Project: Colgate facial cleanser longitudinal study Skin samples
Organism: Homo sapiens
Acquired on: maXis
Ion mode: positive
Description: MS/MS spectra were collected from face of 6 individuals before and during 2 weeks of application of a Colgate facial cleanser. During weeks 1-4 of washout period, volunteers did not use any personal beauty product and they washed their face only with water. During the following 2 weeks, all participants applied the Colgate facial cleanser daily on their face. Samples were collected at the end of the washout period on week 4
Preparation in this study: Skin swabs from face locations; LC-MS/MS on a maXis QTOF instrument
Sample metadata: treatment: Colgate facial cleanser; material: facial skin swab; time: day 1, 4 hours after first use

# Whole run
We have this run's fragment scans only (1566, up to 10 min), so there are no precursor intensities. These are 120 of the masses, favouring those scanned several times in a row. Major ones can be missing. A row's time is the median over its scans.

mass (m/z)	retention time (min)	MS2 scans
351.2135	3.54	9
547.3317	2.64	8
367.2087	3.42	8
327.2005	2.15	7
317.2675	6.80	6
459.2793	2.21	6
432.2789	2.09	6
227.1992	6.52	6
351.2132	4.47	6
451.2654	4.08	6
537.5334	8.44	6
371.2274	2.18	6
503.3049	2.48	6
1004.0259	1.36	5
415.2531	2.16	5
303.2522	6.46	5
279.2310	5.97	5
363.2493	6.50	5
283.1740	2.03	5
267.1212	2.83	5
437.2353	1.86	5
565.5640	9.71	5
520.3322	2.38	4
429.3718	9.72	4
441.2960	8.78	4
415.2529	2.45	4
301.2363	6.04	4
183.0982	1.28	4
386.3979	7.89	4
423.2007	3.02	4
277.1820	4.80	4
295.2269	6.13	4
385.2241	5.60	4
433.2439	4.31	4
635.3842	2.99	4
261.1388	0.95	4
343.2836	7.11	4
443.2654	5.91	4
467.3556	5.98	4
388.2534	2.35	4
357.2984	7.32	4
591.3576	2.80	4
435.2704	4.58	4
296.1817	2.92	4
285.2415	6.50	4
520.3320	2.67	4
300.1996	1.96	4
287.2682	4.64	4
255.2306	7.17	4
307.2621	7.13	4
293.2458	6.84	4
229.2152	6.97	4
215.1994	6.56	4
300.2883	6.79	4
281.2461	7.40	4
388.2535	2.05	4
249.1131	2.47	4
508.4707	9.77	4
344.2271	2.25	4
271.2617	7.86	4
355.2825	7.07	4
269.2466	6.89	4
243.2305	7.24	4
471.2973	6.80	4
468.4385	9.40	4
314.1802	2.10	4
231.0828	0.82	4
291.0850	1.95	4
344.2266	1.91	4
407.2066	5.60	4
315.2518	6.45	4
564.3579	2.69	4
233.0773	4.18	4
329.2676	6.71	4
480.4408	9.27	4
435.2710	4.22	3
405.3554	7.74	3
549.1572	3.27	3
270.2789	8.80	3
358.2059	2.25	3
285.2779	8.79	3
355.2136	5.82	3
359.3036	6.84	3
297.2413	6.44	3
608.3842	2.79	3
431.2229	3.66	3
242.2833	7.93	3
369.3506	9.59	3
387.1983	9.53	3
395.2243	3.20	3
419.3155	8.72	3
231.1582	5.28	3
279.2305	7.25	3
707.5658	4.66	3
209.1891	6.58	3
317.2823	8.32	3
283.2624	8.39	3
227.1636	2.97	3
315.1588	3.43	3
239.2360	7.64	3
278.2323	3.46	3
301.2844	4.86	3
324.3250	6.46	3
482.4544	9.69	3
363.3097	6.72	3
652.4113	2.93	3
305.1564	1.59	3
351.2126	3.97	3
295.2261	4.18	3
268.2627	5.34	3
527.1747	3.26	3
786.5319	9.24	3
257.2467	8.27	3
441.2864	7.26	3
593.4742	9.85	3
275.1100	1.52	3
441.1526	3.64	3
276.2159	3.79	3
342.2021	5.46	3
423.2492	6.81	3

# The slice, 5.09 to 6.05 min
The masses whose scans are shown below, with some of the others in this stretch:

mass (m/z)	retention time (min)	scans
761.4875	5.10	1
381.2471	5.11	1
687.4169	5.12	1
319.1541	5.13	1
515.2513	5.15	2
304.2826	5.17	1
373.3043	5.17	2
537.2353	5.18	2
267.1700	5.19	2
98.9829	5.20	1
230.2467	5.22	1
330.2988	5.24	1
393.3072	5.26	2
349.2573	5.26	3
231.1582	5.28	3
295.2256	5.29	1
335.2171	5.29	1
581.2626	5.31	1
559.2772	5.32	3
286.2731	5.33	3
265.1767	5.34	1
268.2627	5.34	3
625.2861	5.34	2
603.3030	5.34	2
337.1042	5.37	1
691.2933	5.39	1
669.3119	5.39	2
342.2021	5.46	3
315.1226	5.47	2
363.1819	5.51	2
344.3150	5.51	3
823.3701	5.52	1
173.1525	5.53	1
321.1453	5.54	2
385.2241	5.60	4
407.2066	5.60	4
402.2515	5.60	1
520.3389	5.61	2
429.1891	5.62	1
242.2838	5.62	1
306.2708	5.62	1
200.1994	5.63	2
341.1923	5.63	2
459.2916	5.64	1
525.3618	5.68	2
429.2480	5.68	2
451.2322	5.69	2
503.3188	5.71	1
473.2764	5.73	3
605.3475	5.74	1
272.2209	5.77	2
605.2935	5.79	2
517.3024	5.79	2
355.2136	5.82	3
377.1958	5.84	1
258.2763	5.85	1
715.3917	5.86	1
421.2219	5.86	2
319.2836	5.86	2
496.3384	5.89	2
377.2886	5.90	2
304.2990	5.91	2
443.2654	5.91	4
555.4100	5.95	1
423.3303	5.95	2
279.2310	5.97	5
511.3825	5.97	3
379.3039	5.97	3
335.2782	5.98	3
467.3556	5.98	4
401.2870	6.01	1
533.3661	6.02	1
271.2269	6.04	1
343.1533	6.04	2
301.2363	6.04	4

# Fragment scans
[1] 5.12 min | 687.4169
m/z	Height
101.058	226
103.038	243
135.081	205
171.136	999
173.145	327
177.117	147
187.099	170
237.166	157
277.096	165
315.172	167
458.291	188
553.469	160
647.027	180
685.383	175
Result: Fragments with one fitting formula: 135.081 C9H11O+, 103.038 C4H7O3+.

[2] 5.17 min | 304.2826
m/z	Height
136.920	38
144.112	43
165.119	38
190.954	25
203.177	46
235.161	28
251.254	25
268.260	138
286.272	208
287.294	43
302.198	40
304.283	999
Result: The ion is C17H38NO3+. This scan alone may not settle the call.

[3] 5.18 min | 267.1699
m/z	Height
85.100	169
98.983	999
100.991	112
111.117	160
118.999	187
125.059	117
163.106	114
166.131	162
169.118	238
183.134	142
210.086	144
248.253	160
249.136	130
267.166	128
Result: The ion is C12H28O4P+. This scan alone may not settle the call.

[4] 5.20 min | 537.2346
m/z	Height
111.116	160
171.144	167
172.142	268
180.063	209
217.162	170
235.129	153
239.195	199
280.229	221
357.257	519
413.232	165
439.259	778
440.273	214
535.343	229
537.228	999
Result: Precursor loses H3PO4 to 439.259. Fragments with one fitting formula: 111.116 C8H15+.

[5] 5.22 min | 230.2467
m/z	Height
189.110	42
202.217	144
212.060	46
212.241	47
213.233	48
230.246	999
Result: C14H32NO+; most likely C14H31NO as [M+H]+. No structure assigned.

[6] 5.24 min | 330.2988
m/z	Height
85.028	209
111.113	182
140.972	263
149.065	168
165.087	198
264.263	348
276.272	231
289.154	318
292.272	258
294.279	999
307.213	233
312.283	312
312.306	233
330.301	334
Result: Best ion formula, uncertain: C19H40NO3+. Much of the strong signal is not assigned to this ion.

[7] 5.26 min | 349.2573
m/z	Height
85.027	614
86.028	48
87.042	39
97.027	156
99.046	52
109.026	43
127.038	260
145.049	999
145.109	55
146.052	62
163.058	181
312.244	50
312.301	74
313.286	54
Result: C18H37O6+; most likely C18H36O6 as [M+H]+. No structure assigned. Estimated probability 0.74. Class: Fatty Acyls. This scan alone may not settle the call.
Peak formulas, by exact mass:
- 145.049: C6H9O4+
- 127.038: C6H7O3+
- 97.027: C5H5O2+
- 85.027: C4H5O2+
Structure candidates for C18H36O6 [M+H]+, most likely first:
- 28% Lauryl glucoside, CCCCCCCCCCCCOC1OC(CO)C(O)C(O)C1O
- 5% 2-dodecan-2-yloxy-6-(hydroxymethyl)oxane-3,4,5-triol, CCCCCCCCCCC(C)OC1OC(CO)C(O)C(O)C1O
- 4% 2-dodecan-4-yloxy-6-(hydroxymethyl)oxane-3,4,5-triol, CCCCCCCCC(CCC)OC1OC(CO)C(O)C(O)C1O
- 4% 2-dodecoxy-2,5-bis(hydroxymethyl)oxolane-3,4-diol, CCCCCCCCCCCCOC1(CO)OC(CO)C(O)C1O
- 3% 2-dodecan-3-yloxy-6-(hydroxymethyl)oxane-3,4,5-triol, CCCCCCCCCC(CC)OC1OC(CO)C(O)C(O)C1O
- 56% not listed

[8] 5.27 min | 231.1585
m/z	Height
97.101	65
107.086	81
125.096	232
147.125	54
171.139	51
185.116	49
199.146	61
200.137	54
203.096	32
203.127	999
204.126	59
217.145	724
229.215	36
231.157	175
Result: [M+H]+ of C12H22O4; best candidate, uncertain: 9-O-ethyl 1-O-methyl nonanedioate, CCOC(=O)CCCCCCCC(=O)OC. Estimated probability 0.62. Class: Fatty Acyls.
Peak formulas, by exact mass:
- 231.157: precursor
- 217.145: C11H21O4+ (loss of CH2)
- 203.127: C10H19O4+ (loss of C2H4)
- 185.116: C10H17O3+ (loss of C2H6O)
- 125.096: C8H13O+
- 107.086: C8H11+
- 97.101: C7H13+
Structure candidates for C12H22O4 [M+H]+, most likely first:
- 62% 9-O-ethyl 1-O-methyl nonanedioate, CCOC(=O)CCCCCCCC(=O)OC
- 38% not listed

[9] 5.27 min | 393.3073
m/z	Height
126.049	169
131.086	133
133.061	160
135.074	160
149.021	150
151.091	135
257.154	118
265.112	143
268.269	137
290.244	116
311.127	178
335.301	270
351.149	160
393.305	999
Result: Best ion formula, uncertain: C21H42N2NaO3+. This scan alone may not settle the call.

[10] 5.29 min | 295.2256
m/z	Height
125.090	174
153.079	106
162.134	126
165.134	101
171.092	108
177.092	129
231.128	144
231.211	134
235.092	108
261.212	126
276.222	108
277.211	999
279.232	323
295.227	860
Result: The ion is C18H31O3+. This scan alone may not settle the call.

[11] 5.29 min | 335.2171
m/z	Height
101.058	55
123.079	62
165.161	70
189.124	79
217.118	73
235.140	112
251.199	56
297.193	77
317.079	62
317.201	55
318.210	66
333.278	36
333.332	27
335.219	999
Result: Best ion formula, uncertain: C18H32NaO4+. This scan alone may not settle the call.

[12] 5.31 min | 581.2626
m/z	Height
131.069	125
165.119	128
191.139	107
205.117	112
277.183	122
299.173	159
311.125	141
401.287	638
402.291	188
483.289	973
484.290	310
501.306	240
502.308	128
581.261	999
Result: Best ion formula, uncertain: C24H46NaO12S+. This scan alone may not settle the call. Estimated probability 0.64.
Peak formulas, by exact mass:
- 581.261: precursor
- 501.306: C24H46NaO9+ (loss of SO3)
- 483.289: C24H44NaO8+ (loss of H2O4S)
- 277.183: C14H29O3S+
- 191.139: C11H20NaO+

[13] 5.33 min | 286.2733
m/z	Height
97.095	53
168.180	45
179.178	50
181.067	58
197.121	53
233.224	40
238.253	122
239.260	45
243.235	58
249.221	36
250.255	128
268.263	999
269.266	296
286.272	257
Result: C17H36NO2+; most likely C17H35NO2 as [M+H]+. No structure assigned. This scan alone may not settle the call. Estimated probability 0.86.
Peak formulas, by exact mass:
- 286.272: precursor
- 268.263: C17H34NO+ (loss of H2O)
- 238.253: C16H32N+ (loss of CH4O2)

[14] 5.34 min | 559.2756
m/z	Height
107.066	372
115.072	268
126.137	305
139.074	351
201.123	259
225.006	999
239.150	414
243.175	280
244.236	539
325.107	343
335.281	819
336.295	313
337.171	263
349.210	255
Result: The ion is C24H47O12S+. This scan alone may not settle the call.

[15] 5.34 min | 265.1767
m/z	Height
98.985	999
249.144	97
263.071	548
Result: Best ion formula, uncertain: C14H26NaO3+.

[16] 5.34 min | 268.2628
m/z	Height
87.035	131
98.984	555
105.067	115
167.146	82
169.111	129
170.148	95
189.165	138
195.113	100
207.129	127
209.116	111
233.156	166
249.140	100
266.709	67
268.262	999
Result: The ion is C17H34NO+. This scan alone may not settle the call. Much of the strong signal is not assigned to this ion.

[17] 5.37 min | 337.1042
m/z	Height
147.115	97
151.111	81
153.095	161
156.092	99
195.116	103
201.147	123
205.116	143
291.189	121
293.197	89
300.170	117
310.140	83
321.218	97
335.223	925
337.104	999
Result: Best ion formula, uncertain: C18H18NaO5+. This ion alone may not settle the call. Much of the strong signal is not assigned to this ion.

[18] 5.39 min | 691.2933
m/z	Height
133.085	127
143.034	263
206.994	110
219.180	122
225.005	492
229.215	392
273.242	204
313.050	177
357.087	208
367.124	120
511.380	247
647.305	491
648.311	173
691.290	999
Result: Precursor loses CO2 to 647.305. Tentative formulas, best first: C37H47N4O5S2+ 0.12.

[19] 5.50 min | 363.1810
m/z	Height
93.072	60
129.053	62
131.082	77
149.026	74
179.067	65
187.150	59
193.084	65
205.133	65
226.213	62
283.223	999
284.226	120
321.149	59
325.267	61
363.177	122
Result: C15H32NaO6S+; most likely C15H32O6S as [M+Na]+. No structure assigned. This scan alone may not settle the call. Estimated probability 0.80.
Peak formulas, by exact mass:
- 363.177: precursor
- 283.223: C15H32NaO3+ (loss of SO3)
- 187.150: C11H23S+
- 149.026: C5H9O3S+
- 129.053: C4H10NaO3+
Structure candidates for C15H32O6S [M+Na]+, most likely first:
- 18% 2-(2-undecoxyethoxy)ethyl hydrogen sulfate, CCCCCCCCCCCOCCOCCOS(=O)(=O)O
- 9% (3-dodecoxy-2-hydroxypropyl) hydrogen sulfate, CCCCCCCCCCCCOCC(O)COS(=O)(=O)O
- 3% (2-dodecoxy-3-hydroxypropyl) hydrogen sulfate, CCCCCCCCCCCCOC(CO)COS(=O)(=O)O
- 70% not listed

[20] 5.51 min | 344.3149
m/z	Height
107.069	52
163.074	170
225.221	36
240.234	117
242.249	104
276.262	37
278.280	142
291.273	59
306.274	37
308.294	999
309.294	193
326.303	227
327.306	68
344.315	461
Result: C20H42NO3+; most likely C20H41NO3 as [M+H]+. No structure assigned. This scan alone may not settle the call. Estimated probability 0.76.
Peak formulas, by exact mass:
- 326.303: C20H40NO2+ (loss of H2O)
- 308.294: C20H38NO+ (loss of 2 H2O)
- 242.249: C15H32NO+

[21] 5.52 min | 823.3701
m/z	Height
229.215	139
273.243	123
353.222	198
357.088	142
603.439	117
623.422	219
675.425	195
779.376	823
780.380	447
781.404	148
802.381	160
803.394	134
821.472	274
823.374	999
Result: Best ion formula, uncertain: C39H60NaO17+.

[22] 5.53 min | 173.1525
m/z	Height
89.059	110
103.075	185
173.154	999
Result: C10H21O2+; most likely C10H20O2 as [M+H]+. No structure assigned. Estimated probability 0.88. Class: Fatty Acyls.
Peak formulas, by exact mass:
- 173.154: precursor
- 103.075: C5H11O2+ (loss of C5H10)
Structure candidates for C10H20O2 [M+H]+, most likely first:
- 20% Methyl nonanoate, CCCCCCCCC(=O)OC
- 13% Capric acid, CCCCCCCCCC(=O)O
- 67% not listed

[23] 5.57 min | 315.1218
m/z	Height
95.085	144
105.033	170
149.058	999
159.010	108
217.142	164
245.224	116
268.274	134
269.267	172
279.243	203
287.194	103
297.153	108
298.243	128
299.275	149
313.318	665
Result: Best ion formula, uncertain: C18H19O5+. Much of the strong signal is not assigned to this ion.

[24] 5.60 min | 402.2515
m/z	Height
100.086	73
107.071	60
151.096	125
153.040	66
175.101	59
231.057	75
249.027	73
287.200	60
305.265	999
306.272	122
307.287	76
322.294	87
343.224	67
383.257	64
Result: The ion is C17H40NO7S+. This ion alone may not settle the call. Much of the strong signal is not assigned to this ion.

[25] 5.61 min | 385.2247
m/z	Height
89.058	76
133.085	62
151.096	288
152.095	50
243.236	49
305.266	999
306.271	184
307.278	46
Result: [M+H]+ of C17H36O7S; a weak lead is 2-[2-(2-undecoxyethoxy)ethoxy]ethyl hydrogen sulfate, CCCCCCCCCCCOCCOCCOCCOS(=O)(=O)O or something close to it. Estimated probability 0.61. Class: Organic sulfuric acids and derivatives. This scan alone may not settle the call.
Peak formulas, by exact mass:
- 305.266: C17H37O4+ (loss of SO3)
- 151.096: C6H15O4+
- 133.085: C6H13O3+

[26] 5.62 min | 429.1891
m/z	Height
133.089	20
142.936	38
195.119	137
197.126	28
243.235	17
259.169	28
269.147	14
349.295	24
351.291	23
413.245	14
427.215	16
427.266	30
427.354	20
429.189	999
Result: Appears at about the same time as scan 25, and the two masses fit one molecule, C17H36O7S, as [M+H]+ there and [M+2Na-H]+ here. From this scan alone: Best ion formula, uncertain: C22H30NaO7+. This scan alone may not settle the call.

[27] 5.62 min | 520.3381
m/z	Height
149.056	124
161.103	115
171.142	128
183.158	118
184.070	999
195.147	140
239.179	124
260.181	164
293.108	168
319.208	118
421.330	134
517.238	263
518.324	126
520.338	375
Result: The ion is C26H51NO7P+. This scan alone may not settle the call.

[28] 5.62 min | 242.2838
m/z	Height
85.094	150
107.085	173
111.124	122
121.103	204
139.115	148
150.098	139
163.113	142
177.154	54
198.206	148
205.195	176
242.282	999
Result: Best ion formula, uncertain: C16H36N+. Much of the strong signal is not assigned to this ion.

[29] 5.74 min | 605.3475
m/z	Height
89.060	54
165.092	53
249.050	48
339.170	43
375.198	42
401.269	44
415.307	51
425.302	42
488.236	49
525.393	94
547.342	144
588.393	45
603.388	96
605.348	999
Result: Precursor loses SO3 to 525.393. Fragments with one fitting formula: 89.060 C4H9O2+. Often a marker: 89.060 (polyethylene glycol unit); isomers are possible.

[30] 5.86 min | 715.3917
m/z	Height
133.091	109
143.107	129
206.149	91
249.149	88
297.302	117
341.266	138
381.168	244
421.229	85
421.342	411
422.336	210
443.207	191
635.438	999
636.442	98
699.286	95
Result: Precursor loses SO3 to 635.438. Fragments with one fitting formula: 143.107 C8H15O2+.

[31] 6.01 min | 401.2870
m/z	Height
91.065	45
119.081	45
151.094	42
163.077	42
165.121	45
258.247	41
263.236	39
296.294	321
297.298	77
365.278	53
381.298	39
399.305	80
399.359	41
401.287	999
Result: The ion is C20H42NaO6+. This ion alone may not settle the call.

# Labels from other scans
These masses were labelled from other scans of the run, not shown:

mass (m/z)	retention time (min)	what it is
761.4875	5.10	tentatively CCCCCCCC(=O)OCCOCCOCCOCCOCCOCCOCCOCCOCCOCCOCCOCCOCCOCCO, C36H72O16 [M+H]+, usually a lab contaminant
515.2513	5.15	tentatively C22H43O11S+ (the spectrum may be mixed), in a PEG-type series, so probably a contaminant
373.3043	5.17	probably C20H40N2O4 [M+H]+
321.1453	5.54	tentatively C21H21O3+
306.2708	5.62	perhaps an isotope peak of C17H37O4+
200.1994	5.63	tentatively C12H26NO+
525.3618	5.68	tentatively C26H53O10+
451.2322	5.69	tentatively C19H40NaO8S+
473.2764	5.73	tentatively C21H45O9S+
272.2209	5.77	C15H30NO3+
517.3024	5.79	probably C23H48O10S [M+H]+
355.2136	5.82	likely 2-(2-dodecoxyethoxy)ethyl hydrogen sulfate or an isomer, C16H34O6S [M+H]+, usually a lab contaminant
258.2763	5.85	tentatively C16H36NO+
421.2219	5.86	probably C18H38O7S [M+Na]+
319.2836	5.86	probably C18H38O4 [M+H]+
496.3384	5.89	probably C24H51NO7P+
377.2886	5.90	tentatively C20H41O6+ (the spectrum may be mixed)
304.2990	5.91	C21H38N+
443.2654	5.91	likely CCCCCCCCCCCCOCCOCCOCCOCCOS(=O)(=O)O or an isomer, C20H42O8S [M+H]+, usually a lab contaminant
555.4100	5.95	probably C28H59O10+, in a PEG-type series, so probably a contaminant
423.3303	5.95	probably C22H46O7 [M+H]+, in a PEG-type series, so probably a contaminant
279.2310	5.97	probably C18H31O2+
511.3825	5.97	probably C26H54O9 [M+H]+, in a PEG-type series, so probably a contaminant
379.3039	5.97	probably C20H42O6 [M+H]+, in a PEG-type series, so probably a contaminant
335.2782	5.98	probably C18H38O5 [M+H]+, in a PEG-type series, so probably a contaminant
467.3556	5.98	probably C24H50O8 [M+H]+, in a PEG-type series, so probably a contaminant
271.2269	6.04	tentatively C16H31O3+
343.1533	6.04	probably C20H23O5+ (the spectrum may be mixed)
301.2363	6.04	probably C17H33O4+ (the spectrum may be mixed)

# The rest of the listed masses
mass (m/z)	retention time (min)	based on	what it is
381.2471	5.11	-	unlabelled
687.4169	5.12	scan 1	unlabelled
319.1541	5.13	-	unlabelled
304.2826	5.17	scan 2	probably C17H38NO3+
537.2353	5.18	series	probably a PEG-type polymer or detergent, one of a series 44.026 Da apart in neutral mass
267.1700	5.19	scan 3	probably C12H28O4P+
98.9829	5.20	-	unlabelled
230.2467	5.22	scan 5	probably C14H31NO [M+H]+
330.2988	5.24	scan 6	tentatively C19H40NO3+ (the spectrum may be mixed)
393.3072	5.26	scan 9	tentatively C21H42N2NaO3+
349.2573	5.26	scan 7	probably C18H36O6 [M+H]+
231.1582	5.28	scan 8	tentatively 9-O-ethyl 1-O-methyl nonanedioate, C12H22O4 [M+H]+
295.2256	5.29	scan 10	probably C18H31O3+
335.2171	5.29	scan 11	tentatively C18H32NaO4+
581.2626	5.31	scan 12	tentatively C24H46NaO12S+, in a PEG-type series, so probably a contaminant
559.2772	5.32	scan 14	probably C24H47O12S+, in a PEG-type series, so probably a contaminant
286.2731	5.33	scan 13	probably C17H35NO2 [M+H]+
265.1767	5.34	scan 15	tentatively C14H26NaO3+
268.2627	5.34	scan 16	probably C17H34NO+ (the spectrum may be mixed)
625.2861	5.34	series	probably a PEG-type polymer or detergent, one of a series 44.026 Da apart in neutral mass
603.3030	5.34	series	probably a PEG-type polymer or detergent, one of a series 44.026 Da apart in neutral mass
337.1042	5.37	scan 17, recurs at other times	tentatively C18H18NaO5+ (the spectrum may be mixed) (perhaps background, or a peak's tail)
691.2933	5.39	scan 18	unlabelled
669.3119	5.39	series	probably a PEG-type polymer or detergent, one of a series 44.026 Da apart in neutral mass
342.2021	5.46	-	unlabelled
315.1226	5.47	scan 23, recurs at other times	tentatively C18H19O5+ (the spectrum may be mixed) (perhaps background, or a peak's tail)
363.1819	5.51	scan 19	probably C15H32O6S [M+Na]+
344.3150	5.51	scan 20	probably C20H41NO3 [M+H]+
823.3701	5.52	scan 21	tentatively C39H60NaO17+
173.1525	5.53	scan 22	probably C10H20O2 [M+H]+
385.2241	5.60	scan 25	tentatively 2-[2-(2-undecoxyethoxy)ethoxy]ethyl hydrogen sulfate or an isomer, C17H36O7S [M+H]+, usually a lab contaminant
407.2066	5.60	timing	probably [M+Na]+ of the molecule that gives 385.2241 (C17H36O7S), usually a lab contaminant
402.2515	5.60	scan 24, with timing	probably [M+NH4]+ of the molecule that gives 385.2241 (C17H36O7S), usually a lab contaminant
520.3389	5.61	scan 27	probably C26H51NO7P+
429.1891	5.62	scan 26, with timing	tentatively C22H30NaO7+, though it may just be [M+2Na-H]+ of the molecule that gives 385.2241 (C17H36O7S), usually a lab contaminant
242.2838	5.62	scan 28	tentatively C16H36N+ (the spectrum may be mixed)
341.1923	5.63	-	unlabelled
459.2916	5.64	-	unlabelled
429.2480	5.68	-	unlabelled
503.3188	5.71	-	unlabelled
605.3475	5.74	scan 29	unlabelled
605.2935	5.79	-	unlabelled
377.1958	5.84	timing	probably [M+Na]+ of the molecule that gives 355.2136 (likely 2-(2-dodecoxyethoxy)ethyl hydrogen sulfate or an isomer), usually a lab contaminant
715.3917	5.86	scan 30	unlabelled
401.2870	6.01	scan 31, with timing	probably [M+Na]+ of the molecule that gives 379.3039 (C20H42O6), in a PEG-type series, so probably a contaminant
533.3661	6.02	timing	probably [M+Na]+ of the molecule that gives 511.3825 (C26H54O9), in a PEG-type series, so probably a contaminant

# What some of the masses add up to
- At 5.60 min, 3 masses probably come from one molecule, tentatively 2-[2-(2-undecoxyethoxy)ethoxy]ethyl hydrogen sulfate or an isomer (C17H36O7S), usually a lab contaminant: 385.2241 [M+H]+, 407.2066 [M+Na]+ and 402.2515 [M+NH4]+.
- At 5.82 min, 2 masses probably come from one molecule, likely 2-(2-dodecoxyethoxy)ethyl hydrogen sulfate or an isomer (C16H34O6S), usually a lab contaminant: 355.2136 [M+H]+ and 377.1958 [M+Na]+.
- At 5.97 min, 2 masses probably come from one molecule, C26H54O9, in a PEG-type series, so probably a contaminant: 511.3825 [M+H]+ and 533.3661 [M+Na]+.
- At 5.97 min, 2 masses probably come from one molecule, C20H42O6, in a PEG-type series, so probably a contaminant: 379.3039 [M+H]+ and 401.2870 [M+Na]+.